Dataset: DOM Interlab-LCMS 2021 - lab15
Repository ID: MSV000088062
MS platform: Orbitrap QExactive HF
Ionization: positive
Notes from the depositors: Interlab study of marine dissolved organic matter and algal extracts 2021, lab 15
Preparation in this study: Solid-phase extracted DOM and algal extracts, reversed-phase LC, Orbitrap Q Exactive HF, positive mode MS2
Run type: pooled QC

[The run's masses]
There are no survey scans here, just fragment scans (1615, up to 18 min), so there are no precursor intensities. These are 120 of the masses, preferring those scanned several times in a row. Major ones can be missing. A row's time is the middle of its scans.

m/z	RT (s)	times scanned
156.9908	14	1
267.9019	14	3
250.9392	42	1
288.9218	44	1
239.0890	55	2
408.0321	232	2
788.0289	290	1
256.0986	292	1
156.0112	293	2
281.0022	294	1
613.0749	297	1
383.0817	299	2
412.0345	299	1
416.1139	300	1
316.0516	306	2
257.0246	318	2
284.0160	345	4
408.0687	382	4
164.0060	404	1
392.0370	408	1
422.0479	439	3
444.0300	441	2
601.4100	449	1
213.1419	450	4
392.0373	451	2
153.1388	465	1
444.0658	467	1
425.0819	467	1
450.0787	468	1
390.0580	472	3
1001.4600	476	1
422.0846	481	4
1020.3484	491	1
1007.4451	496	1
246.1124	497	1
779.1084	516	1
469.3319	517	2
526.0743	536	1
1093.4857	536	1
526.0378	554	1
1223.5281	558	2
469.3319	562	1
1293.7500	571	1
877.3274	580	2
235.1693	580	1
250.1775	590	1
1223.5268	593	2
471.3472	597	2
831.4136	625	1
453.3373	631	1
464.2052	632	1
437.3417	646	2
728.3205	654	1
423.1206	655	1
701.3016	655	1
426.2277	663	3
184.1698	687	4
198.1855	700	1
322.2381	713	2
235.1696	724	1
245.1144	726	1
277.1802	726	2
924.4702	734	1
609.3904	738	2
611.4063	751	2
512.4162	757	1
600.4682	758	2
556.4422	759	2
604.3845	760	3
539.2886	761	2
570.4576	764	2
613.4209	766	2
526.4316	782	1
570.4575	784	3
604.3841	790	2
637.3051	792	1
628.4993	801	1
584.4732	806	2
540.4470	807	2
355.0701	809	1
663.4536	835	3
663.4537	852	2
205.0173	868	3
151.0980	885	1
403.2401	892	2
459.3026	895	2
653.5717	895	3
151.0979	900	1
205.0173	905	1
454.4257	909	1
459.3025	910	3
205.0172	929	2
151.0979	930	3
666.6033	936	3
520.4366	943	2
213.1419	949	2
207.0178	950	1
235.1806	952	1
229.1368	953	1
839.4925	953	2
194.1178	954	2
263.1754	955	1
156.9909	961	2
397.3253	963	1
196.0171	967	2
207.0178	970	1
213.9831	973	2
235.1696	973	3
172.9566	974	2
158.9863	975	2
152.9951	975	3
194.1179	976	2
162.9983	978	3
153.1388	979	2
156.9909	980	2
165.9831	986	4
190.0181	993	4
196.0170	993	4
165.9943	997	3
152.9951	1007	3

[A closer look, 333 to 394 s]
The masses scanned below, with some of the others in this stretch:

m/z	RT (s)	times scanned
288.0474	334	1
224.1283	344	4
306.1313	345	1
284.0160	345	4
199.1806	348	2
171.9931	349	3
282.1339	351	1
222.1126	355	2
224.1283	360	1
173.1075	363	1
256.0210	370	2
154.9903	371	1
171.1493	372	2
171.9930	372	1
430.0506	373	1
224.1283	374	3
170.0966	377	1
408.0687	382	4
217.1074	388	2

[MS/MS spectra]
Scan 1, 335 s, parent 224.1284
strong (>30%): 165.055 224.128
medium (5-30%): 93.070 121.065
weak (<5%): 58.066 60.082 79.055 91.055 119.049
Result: Composition C12H18NO3+; not identified further. Estimated probability 1.00.
Annotated peaks:
- m/z 58.066 C3H8N+
- m/z 60.082 C3H10N+
- m/z 79.055 C6H7+
- m/z 93.070 C7H9+
- m/z 121.065 C8H9O+
- m/z 165.055 C9H9O3+
- m/z 224.128 precursor

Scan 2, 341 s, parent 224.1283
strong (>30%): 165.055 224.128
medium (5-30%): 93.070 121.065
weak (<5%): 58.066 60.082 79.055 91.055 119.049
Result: Composition C12H18NO3+; not identified further. Estimated probability 1.00.
Annotated peaks:
- m/z 58.066 C3H8N+
- m/z 60.082 C3H10N+
- m/z 79.055 C6H7+
- m/z 93.070 C7H9+
- m/z 121.065 C8H9O+
- m/z 165.055 C9H9O3+
- m/z 224.128 precursor

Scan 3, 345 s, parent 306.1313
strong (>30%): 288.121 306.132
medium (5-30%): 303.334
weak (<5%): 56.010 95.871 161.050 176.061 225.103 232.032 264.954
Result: Best ion formula, uncertain: C14H21NNaO5+. Estimated probability 0.50.
Annotated peaks:
- m/z 288.121 C14H19NNaO4+
- m/z 306.132 precursor

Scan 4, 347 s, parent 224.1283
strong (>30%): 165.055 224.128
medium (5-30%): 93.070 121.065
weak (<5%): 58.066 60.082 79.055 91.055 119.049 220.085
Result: Composition C12H18NO3+; not identified further. Estimated probability 1.00.
Annotated peaks:
- m/z 58.066 C3H8N+
- m/z 60.082 C3H10N+
- m/z 79.055 C6H7+
- m/z 93.070 C7H9+
- m/z 121.065 C8H9O+
- m/z 165.055 C9H9O3+
- m/z 224.128 precursor
Chance of each structure for C12H18NO3 [M]+:
- 10% tyrosine betaine, C[N+](C)(C)C(Cc1ccc(O)cc1)C(=O)O
- 5% C[N+](C)(C)CC(OC(=O)O)c1ccccc1 (in silico)
- 85% not listed

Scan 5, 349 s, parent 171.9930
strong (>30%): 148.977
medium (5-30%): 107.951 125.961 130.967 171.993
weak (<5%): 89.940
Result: Likely inorganic or metal-containing ion. Estimated probability 0.80.

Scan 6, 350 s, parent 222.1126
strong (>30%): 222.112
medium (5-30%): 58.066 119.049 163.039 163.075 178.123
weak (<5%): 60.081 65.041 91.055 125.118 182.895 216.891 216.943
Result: Composition C12H16NO3+; not identified further. Estimated probability 1.00.
Annotated peaks:
- m/z 58.066 C3H8N+
- m/z 60.081 C3H10N+
- m/z 91.055 C7H7+
- m/z 119.049 C8H7O+
- m/z 163.039 C9H7O3+
- m/z 163.075 C10H11O2+
- m/z 178.123 C11H16NO+
- m/z 222.112 precursor
Chance of each structure for C12H16NO3 [M]+:
- 9% C[N+](C)(C)CC(=O)c1ccc(C(=O)O)cc1 (in silico)
- 7% C[N+](C)(C)C(C(=O)O)C(=O)c1ccccc1 (in silico)
- 84% not listed

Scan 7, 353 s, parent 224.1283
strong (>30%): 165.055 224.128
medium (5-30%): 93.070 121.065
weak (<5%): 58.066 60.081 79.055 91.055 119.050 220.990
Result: Composition C12H18NO3+; not identified further. Estimated probability 1.00.
Annotated peaks:
- m/z 58.066 C3H8N+
- m/z 60.081 C3H10N+
- m/z 79.055 C6H7+
- m/z 93.070 C7H9+
- m/z 121.065 C8H9O+
- m/z 165.055 C9H9O3+
- m/z 224.128 precursor

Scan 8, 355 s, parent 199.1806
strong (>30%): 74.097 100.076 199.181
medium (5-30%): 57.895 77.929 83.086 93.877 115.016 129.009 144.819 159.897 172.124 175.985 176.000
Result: C11H23N2O+; most likely C11H22N2O as [M+H]+. No structure assigned. This scan alone may not settle the call. Estimated probability 0.78.
Annotated peaks:
- m/z 74.097 C4H12N+
- m/z 83.086 C6H11+
- m/z 100.076 C5H10NO+
- m/z 199.181 precursor
Chance of each structure for C11H22N2O [M+H]+:
- 12% 3-cyclohexyl-1,1-diethylurea, CCN(CC)C(=O)NC1CCCCC1
- 88% not listed

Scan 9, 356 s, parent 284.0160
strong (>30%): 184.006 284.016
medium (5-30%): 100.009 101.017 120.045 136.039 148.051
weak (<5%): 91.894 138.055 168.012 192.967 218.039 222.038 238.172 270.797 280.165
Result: Likely N-[4-(1,3-thiazol-2-ylsulfamoyl)phenyl]formamide, O=CNc1ccc(S(=O)(=O)Nc2nccs2)cc1 (C10H9N3O3S2, [M+H]+). Estimated probability 0.74. Likely class: Benzene and substituted derivatives.
Annotated peaks:
- m/z 101.017 C3H5N2S+
- m/z 120.045 C7H6NO+ (*c1ccc(NC=O)cc1)
- m/z 136.039 C7H6NO2+
- m/z 138.055 C7H8NO2+
- m/z 148.051 C7H6N3O+
- m/z 168.012 C7H6NO2S+
- m/z 184.006 C7H6NO3S+ (*S(=O)(=O)c1ccc(NC=O)cc1)
- m/z 218.039 C10H8N3OS+
- m/z 284.016 precursor
Chance of each structure for C10H9N3O3S2 [M+H]+:
- 74% N-[4-(1,3-thiazol-2-ylsulfamoyl)phenyl]formamide, O=CNc1ccc(S(=O)(=O)Nc2nccs2)cc1
- 26% not listed

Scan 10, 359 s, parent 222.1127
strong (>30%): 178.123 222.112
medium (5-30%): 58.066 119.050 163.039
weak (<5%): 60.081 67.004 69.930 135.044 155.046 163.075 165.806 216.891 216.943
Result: Composition C12H16NO3+; not identified further. Estimated probability 1.00.
Annotated peaks:
- m/z 58.066 C3H8N+
- m/z 60.081 C3H10N+
- m/z 119.050 C8H7O+
- m/z 135.044 C8H7O2+
- m/z 163.039 C9H7O3+
- m/z 163.075 C10H11O2+
- m/z 178.123 C11H16NO+
- m/z 222.112 precursor

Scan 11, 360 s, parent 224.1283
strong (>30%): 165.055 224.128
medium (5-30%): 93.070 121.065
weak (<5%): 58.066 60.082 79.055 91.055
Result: Composition C12H18NO3+; not identified further. Estimated probability 1.00.
Annotated peaks:
- m/z 58.066 C3H8N+
- m/z 60.082 C3H10N+
- m/z 79.055 C6H7+
- m/z 93.070 C7H9+
- m/z 121.065 C8H9O+
- m/z 165.055 C9H9O3+
- m/z 224.128 precursor

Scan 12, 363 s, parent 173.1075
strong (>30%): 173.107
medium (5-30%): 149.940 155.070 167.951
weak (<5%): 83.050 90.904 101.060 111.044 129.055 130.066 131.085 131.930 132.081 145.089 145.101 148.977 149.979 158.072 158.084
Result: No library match. Formula: undetermined. By mass alone: 132.081 C9H10N+.

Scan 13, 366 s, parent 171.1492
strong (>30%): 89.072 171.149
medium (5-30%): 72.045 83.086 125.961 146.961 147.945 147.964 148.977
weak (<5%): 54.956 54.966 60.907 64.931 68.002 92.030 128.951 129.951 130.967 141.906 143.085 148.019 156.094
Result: [M+H]+ of C9H18N2O; best candidate, uncertain: 3-Cyclohexyl-1,1-dimethylurea, CN(C)C(=O)NC1CCCCC1.

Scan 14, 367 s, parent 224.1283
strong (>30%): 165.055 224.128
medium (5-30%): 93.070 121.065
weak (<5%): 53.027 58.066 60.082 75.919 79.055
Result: Composition C12H18NO3+; not identified further. Estimated probability 1.00.
Annotated peaks:
- m/z 58.066 C3H8N+
- m/z 60.082 C3H10N+
- m/z 79.055 C6H7+
- m/z 93.070 C7H9+
- m/z 121.065 C8H9O+
- m/z 165.055 C9H9O3+
- m/z 224.128 precursor

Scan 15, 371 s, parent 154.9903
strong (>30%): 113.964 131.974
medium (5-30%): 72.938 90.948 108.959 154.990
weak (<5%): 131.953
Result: Likely inorganic or metal-containing ion. Estimated probability 0.80.

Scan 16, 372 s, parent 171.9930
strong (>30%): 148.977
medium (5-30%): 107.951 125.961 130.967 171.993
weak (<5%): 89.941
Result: Likely inorganic or metal-containing ion. Estimated probability 0.80.

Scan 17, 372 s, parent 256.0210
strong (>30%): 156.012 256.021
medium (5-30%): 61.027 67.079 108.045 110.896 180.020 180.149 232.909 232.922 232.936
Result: Likely Sulfathiazole, Nc1ccc(S(=O)(=O)Nc2nccs2)cc1 (C9H9N3O2S2, [M+H]+). Estimated probability 0.72. Likely class: Benzene and substituted derivatives.
Annotated peaks:
- m/z 108.045 C6H6NO+
- m/z 156.012 C6H6NO2S+ (*S(=O)(=O)c1ccc(N)cc1)
- m/z 256.021 precursor
Chance of each structure for C9H9N3O2S2 [M+H]+:
- 72% Sulfathiazole, Nc1ccc(S(=O)(=O)Nc2nccs2)cc1
- 11% thiazosulfone, Nc1ccc(S(=O)(=O)c2cnc(N)s2)cc1
- 17% not listed

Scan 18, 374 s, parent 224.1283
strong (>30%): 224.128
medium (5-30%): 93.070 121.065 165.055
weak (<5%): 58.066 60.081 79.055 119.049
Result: Composition C12H18NO3+; not identified further. Estimated probability 1.00.
Annotated peaks:
- m/z 58.066 C3H8N+
- m/z 60.081 C3H10N+
- m/z 79.055 C6H7+
- m/z 93.070 C7H9+
- m/z 119.049 C8H7O+
- m/z 121.065 C8H9O+
- m/z 165.055 C9H9O3+
- m/z 224.128 precursor

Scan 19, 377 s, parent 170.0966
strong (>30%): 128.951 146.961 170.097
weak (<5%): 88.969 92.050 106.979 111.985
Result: Best ion formula, uncertain: C12H12N+. Much of the strong signal is not assigned to this ion.

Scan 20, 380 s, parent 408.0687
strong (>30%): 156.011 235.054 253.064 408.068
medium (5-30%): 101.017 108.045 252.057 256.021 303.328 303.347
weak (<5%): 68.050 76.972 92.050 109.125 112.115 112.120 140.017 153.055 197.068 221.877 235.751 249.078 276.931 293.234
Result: Best ion formula, uncertain: C17H18N3O5S2+. Estimated probability 0.66.
Annotated peaks:
- m/z 68.050 C4H6N+
- m/z 101.017 C3H5N2S+
- m/z 108.045 C6H6NO+
- m/z 153.055 C8H9O3+
- m/z 156.011 C6H6NO2S+
- m/z 235.054 C11H11N2O2S+
- m/z 252.057 C11H12N2O3S+•
- m/z 256.021 C9H10N3O2S2+
- m/z 408.068 precursor

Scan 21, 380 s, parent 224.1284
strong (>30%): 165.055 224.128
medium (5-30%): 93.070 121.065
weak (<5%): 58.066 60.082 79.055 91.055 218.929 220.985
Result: Composition C12H18NO3+; not identified further. Estimated probability 1.00.
Annotated peaks:
- m/z 58.066 C3H8N+
- m/z 60.082 C3H10N+
- m/z 79.055 C6H7+
- m/z 93.070 C7H9+
- m/z 121.065 C8H9O+
- m/z 165.055 C9H9O3+
- m/z 224.128 precursor
Chance of each structure for C12H18NO3 [M]+:
- 10% tyrosine betaine, C[N+](C)(C)C(Cc1ccc(O)cc1)C(=O)O
- 5% C[N+](C)(C)CC(OC(=O)O)c1ccccc1 (in silico)
- 85% not listed

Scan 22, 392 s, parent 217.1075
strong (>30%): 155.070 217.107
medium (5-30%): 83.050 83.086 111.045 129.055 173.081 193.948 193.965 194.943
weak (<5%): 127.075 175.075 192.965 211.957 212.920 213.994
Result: C10H17O5+; most likely C10H16O5 as [M+H]+. No structure assigned. Estimated probability 0.84.
Annotated peaks:
- m/z 83.050 C5H7O+
- m/z 83.086 C6H11+
- m/z 111.045 C6H7O2+
- m/z 127.075 C7H11O2+
- m/z 129.055 C6H9O3+
- m/z 155.070 C8H11O3+
- m/z 173.081 C8H13O4+
- m/z 217.107 precursor

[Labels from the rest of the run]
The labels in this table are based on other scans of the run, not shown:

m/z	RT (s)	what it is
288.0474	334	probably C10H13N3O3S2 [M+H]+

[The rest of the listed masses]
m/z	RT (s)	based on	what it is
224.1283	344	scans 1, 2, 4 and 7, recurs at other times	C12H18NO3+ (perhaps background, or a peak's tail)
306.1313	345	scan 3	tentatively C14H21NNaO5+
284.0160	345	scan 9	likely N-[4-(1,3-thiazol-2-ylsulfamoyl)phenyl]formamide, C10H9N3O3S2 [M+H]+
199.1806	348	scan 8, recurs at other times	probably C11H22N2O [M+H]+ (perhaps background, or a peak's tail)
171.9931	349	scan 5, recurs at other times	probably an inorganic or metal-containing ion (perhaps background, or a peak's tail)
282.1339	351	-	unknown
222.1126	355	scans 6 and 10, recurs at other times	C12H16NO3+ (perhaps background, or a peak's tail)
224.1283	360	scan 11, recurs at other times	C12H18NO3+ (perhaps background, or a peak's tail)
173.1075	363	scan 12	unknown
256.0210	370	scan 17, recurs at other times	likely Sulfathiazole, C9H9N3O2S2 [M+H]+, often an added standard (perhaps background, or a peak's tail)
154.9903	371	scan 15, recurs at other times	probably an inorganic or metal-containing ion (perhaps background, or a peak's tail)
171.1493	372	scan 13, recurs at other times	tentatively 3-Cyclohexyl-1,1-dimethylurea, C9H18N2O [M+H]+ (perhaps background, or a peak's tail)
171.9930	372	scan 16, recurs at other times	probably an inorganic or metal-containing ion (perhaps background, or a peak's tail)
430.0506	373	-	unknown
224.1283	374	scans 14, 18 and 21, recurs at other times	C12H18NO3+ (perhaps background, or a peak's tail)
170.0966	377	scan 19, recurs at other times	tentatively C12H12N+ (the spectrum may be mixed) (perhaps background, or a peak's tail)
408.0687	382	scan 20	tentatively C17H18N3O5S2+
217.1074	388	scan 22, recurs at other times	probably C10H16O5 [M+H]+ (perhaps background, or a peak's tail)